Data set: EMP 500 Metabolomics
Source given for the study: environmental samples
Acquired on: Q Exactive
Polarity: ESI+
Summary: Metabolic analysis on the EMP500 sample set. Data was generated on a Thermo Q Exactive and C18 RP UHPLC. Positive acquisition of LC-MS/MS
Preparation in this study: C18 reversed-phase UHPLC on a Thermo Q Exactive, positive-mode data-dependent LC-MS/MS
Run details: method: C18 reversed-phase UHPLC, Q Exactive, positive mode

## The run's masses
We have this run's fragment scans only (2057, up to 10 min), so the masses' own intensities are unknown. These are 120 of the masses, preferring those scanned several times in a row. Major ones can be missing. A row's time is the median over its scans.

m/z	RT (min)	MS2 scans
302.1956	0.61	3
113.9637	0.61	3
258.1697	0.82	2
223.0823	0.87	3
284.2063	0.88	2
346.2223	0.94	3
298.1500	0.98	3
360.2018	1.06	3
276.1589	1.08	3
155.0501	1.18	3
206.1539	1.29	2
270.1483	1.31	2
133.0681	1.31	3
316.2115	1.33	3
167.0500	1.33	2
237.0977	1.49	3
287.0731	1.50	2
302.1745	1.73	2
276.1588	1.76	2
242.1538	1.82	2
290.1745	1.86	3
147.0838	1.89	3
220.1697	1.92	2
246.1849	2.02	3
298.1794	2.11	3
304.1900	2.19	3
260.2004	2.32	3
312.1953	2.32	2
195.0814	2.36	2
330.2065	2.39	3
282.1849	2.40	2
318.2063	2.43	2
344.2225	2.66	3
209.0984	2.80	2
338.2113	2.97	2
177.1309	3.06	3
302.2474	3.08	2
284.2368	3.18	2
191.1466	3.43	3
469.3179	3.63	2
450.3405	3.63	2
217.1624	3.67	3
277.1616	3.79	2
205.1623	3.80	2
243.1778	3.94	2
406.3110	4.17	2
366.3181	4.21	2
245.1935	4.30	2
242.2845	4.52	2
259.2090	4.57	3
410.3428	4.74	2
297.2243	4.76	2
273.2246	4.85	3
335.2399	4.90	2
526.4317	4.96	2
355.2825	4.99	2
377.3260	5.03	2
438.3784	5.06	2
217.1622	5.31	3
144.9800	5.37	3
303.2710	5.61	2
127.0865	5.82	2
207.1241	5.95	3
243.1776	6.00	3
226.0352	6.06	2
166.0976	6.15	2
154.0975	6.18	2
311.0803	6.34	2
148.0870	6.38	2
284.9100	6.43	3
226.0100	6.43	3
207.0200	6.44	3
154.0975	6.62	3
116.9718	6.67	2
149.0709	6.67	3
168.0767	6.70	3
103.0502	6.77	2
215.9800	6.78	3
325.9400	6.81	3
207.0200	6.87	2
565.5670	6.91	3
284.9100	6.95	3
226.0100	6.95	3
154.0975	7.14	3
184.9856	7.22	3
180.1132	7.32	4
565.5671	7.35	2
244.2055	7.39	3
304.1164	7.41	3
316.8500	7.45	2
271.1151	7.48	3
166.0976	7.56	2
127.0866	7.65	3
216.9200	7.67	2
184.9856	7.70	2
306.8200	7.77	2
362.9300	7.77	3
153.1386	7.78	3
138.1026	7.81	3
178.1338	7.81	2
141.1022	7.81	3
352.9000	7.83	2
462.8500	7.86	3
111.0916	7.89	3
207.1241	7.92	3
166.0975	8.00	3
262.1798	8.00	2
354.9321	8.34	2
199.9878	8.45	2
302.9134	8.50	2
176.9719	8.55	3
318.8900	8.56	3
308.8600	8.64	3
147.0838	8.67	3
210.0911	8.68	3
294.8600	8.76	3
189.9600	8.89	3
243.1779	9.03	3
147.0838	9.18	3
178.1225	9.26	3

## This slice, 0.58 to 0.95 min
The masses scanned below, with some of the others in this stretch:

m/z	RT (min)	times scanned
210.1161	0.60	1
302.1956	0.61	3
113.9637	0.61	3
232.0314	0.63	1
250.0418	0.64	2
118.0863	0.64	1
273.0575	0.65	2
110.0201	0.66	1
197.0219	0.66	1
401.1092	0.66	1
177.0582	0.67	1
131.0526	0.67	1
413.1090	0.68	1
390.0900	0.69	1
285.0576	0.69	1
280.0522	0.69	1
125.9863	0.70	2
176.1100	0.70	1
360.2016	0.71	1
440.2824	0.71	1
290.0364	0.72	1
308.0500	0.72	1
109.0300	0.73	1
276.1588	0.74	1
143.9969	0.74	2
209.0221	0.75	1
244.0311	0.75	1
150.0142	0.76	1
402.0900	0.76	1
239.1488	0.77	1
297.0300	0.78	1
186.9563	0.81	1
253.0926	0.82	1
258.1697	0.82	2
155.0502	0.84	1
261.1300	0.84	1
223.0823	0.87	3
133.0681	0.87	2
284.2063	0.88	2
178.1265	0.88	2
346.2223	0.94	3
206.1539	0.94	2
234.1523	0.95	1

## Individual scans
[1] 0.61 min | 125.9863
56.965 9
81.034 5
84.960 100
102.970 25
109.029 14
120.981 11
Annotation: Reads as calcium adduct ion (CaC3H4NO2+).

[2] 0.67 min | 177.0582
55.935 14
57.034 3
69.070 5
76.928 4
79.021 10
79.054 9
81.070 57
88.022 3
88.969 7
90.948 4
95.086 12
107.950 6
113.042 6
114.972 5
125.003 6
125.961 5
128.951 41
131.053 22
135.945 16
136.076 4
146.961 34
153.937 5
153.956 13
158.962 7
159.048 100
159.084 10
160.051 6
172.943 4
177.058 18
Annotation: Ion C7H13O3S+, likely [M+H]+ of C7H12O3S; structure open.
Peak formulas, by exact mass:
- 177.058 = C7H13O3S+ precursor
- 159.048 = C7H11O2S+ (loss of H2O)
- 131.053 = C6H11OS+ (loss of CH2O2)
- 113.042 = C6H9S+ (loss of CH2O2 + H2O)
- 95.086 = C7H11+ (loss of H2O3S)
- 88.969 = C2HO2S+ (loss of C5H12O)
- 81.070 = C6H9+ (loss of CH4O3S)
- 79.054 = C6H7+
- 79.021 = C2H7OS+ (loss of C5H6O2)
- 69.070 = C5H9+ (loss of C2H4O3S)

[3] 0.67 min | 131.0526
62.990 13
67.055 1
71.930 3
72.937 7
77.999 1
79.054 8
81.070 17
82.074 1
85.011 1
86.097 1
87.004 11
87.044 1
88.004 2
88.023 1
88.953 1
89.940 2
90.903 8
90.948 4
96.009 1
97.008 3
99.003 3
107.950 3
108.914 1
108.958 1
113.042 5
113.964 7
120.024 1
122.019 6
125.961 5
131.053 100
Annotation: Ion C6H11OS+, likely [M+H]+ of C6H10OS; structure open.

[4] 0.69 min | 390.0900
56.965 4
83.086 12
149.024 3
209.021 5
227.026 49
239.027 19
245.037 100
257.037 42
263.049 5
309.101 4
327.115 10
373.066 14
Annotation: Tentative formulas, best first: C21H16N3O3S+, score 0.59. The first would be C21H15N3O3S as [M+H]+. If C21H16N3O3S+: assigned product ions: 373.066 C21H13N2O3S+, 327.115 C21H15N2O2+, 257.037 C13H9N2O2S+, 245.037 C12H9N2O2S+, 239.027 C13H7N2OS+, 227.026 C12H7N2OS+. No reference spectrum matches.

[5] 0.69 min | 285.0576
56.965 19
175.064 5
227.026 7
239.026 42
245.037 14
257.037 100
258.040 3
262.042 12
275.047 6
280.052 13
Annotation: Likely metal adduct ion.

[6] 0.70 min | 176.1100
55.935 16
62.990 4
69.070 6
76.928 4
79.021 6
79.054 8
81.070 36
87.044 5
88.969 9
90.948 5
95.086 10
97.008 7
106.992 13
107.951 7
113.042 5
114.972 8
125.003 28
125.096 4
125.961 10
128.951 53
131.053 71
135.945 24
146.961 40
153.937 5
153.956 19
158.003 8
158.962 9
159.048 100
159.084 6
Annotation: Mass differences fit C2H7N to 131.053. By mass alone: 69.070 C5H9+. No confident formula. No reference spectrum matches.

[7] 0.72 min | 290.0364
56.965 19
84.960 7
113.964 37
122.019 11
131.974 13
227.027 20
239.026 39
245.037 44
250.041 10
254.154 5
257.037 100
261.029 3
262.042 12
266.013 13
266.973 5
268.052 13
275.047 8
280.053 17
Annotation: Likely metal adduct ion.

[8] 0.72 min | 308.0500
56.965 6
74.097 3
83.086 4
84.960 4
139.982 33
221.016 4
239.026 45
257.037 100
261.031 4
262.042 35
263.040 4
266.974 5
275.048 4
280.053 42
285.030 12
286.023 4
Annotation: Tentative formulas, best first: C15H12ClFNO3+, score 0.19. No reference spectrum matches.

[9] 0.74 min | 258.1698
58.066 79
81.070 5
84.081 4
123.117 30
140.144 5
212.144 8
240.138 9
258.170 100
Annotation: Ion C13H24NO4+, likely [M+H]+ of C13H23NO4; structure open.
Peak formulas, by exact mass:
- 258.170 = C13H24NO4+ precursor
- 140.144 = C9H18N+ (loss of C4H6O4)
- 123.117 = C9H15+ (loss of C4H9NO4)
- 84.081 = C5H10N+ (loss of C8H14O4)
- 81.070 = C6H9+ (loss of C7H15NO4)
- 58.066 = C3H8N+
Possible structures for C13H23NO4 [M+H]+ (probability):
- 4-oxo-4-(2,2,6,6-tetramethylpiperidin-4-yl)oxybutanoic acid, CC1(C)CC(OC(=O)CCC(=O)O)CC(C)(C)N1 (0.35)
- COC(=O)CC(=O)OC1CC(C)(C)NC(C)(C)C1 (0.03)
- something else (0.62)

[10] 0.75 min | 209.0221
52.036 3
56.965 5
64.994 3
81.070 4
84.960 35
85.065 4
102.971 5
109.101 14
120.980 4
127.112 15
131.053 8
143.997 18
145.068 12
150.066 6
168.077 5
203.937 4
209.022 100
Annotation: No confident formula. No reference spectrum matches.

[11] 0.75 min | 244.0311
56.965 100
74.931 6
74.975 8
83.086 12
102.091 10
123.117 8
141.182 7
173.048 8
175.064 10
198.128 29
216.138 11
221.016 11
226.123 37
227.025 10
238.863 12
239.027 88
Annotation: No confident formula. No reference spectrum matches.

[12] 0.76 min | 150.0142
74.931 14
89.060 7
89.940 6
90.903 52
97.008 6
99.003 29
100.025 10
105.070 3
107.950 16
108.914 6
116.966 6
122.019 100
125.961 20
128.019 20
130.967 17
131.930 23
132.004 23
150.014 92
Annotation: Mass differences fit H2O to 132.004, CO to 122.019. No confident formula. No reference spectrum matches.

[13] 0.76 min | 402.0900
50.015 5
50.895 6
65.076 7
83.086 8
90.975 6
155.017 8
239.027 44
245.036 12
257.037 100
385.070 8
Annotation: By mass alone: 83.086 C6H11+. Tentative formulas, best first: C22H16N3O3S+, score 0.23; C21H18ClFNO4+, score 0.09. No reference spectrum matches.

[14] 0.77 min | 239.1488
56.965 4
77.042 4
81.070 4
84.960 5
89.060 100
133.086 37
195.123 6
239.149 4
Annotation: [M+H]+ of C10H22O6; probably pentaethylene glycol, OCCOCCOCCOCCOCCO or a near isomer.
Peak formulas, by exact mass:
- 239.149 = C10H23O6+ precursor
- 195.123 = C8H19O5+ (loss of C2H4O)
- 133.086 = C6H13O3+ (loss of C4H10O3)
- 89.060 = C4H9O2+ (loss of C6H14O4)
Possible structures for C10H22O6 [M+H]+ (probability):
- pentaethylene glycol, OCCOCCOCCOCCOCCO (0.42)
- something else (0.58)

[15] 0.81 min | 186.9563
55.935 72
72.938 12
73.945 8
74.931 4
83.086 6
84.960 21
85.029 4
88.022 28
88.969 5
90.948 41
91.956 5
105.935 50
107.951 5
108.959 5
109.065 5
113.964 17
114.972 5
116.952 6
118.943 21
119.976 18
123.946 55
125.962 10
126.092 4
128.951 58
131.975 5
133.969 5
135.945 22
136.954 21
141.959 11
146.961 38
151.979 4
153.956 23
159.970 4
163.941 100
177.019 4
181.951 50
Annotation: Likely inorganic or metal-containing ion.

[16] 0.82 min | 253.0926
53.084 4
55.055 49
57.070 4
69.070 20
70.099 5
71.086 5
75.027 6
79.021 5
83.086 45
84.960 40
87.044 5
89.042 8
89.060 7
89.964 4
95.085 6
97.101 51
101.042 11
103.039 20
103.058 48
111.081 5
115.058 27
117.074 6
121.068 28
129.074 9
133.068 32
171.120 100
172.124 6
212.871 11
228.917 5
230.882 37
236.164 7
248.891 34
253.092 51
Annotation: By mass alone: 103.039 C4H7O3+, 89.060 C4H9O2+, 87.044 C4H7O2+, 55.055 C4H7+. Tentative formulas, best first: C10H21O3S2+, score 0.28. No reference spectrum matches.

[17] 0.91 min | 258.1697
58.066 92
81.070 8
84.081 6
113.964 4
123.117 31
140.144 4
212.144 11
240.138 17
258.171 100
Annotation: Ion C13H24NO4+, likely [M+H]+ of C13H23NO4; structure open.
Peak formulas, by exact mass:
- 258.171 = C13H24NO4+ precursor
- 140.144 = C9H18N+ (loss of C4H6O4)
- 123.117 = C9H15+ (loss of C4H9NO4)
- 84.081 = C5H10N+ (loss of C8H14O4)
- 81.070 = C6H9+ (loss of C7H15NO4)
- 58.066 = C3H8N+
Possible structures for C13H23NO4 [M+H]+ (probability):
- 4-oxo-4-(2,2,6,6-tetramethylpiperidin-4-yl)oxybutanoic acid, CC1(C)CC(OC(=O)CCC(=O)O)CC(C)(C)N1 (0.35)
- COC(=O)CC(=O)OC1CC(C)(C)NC(C)(C)C1 (0.03)
- something else (0.62)

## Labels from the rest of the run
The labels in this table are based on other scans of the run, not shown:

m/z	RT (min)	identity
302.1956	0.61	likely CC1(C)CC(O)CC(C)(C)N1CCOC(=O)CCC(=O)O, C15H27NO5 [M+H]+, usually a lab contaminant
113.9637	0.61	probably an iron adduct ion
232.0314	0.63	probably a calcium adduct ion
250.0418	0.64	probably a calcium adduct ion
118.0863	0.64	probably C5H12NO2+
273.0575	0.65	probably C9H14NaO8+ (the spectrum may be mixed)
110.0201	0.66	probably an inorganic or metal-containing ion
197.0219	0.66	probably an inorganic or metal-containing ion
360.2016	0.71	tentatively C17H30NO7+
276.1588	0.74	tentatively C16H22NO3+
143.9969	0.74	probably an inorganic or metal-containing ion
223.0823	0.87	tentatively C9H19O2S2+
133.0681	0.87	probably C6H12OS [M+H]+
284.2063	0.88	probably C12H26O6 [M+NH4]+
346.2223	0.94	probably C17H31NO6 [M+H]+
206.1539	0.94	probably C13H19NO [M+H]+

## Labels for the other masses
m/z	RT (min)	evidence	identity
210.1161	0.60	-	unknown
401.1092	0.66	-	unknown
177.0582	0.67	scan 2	probably C7H12O3S [M+H]+
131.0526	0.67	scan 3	probably C6H10OS [M+H]+
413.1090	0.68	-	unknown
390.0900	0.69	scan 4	unknown
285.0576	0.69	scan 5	probably a metal adduct ion
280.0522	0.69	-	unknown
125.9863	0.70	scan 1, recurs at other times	probably a calcium adduct ion (perhaps background, or a peak's tail)
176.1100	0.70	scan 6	unknown
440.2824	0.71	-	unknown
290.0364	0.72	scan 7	probably a metal adduct ion
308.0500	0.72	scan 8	unknown
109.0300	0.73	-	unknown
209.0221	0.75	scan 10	unknown
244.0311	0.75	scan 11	unknown
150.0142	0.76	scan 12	unknown
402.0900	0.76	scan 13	unknown
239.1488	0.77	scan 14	likely pentaethylene glycol or an isomer, C10H22O6 [M+H]+, usually a lab contaminant
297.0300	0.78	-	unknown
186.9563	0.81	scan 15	probably an inorganic or metal-containing ion
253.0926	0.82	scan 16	unknown
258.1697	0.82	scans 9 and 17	probably C13H23NO4 [M+H]+
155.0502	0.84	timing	probably [M+Na]+ of the molecule that gives 133.0681 (C6H12OS)
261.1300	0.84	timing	probably [M+Na]+ of the molecule that gives 239.1488 (likely pentaethylene glycol or an isomer), usually a lab contaminant
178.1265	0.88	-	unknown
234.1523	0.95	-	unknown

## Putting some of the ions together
- At 0.77 min, 2 masses probably come from one molecule, likely pentaethylene glycol or an isomer (C10H22O6), usually a lab contaminant: 239.1488 [M+H]+ and 261.1300 [M+Na]+.
- At 0.87 min, 2 masses probably come from one molecule, C6H12OS: 133.0681 [M+H]+ and 155.0502 [M+Na]+.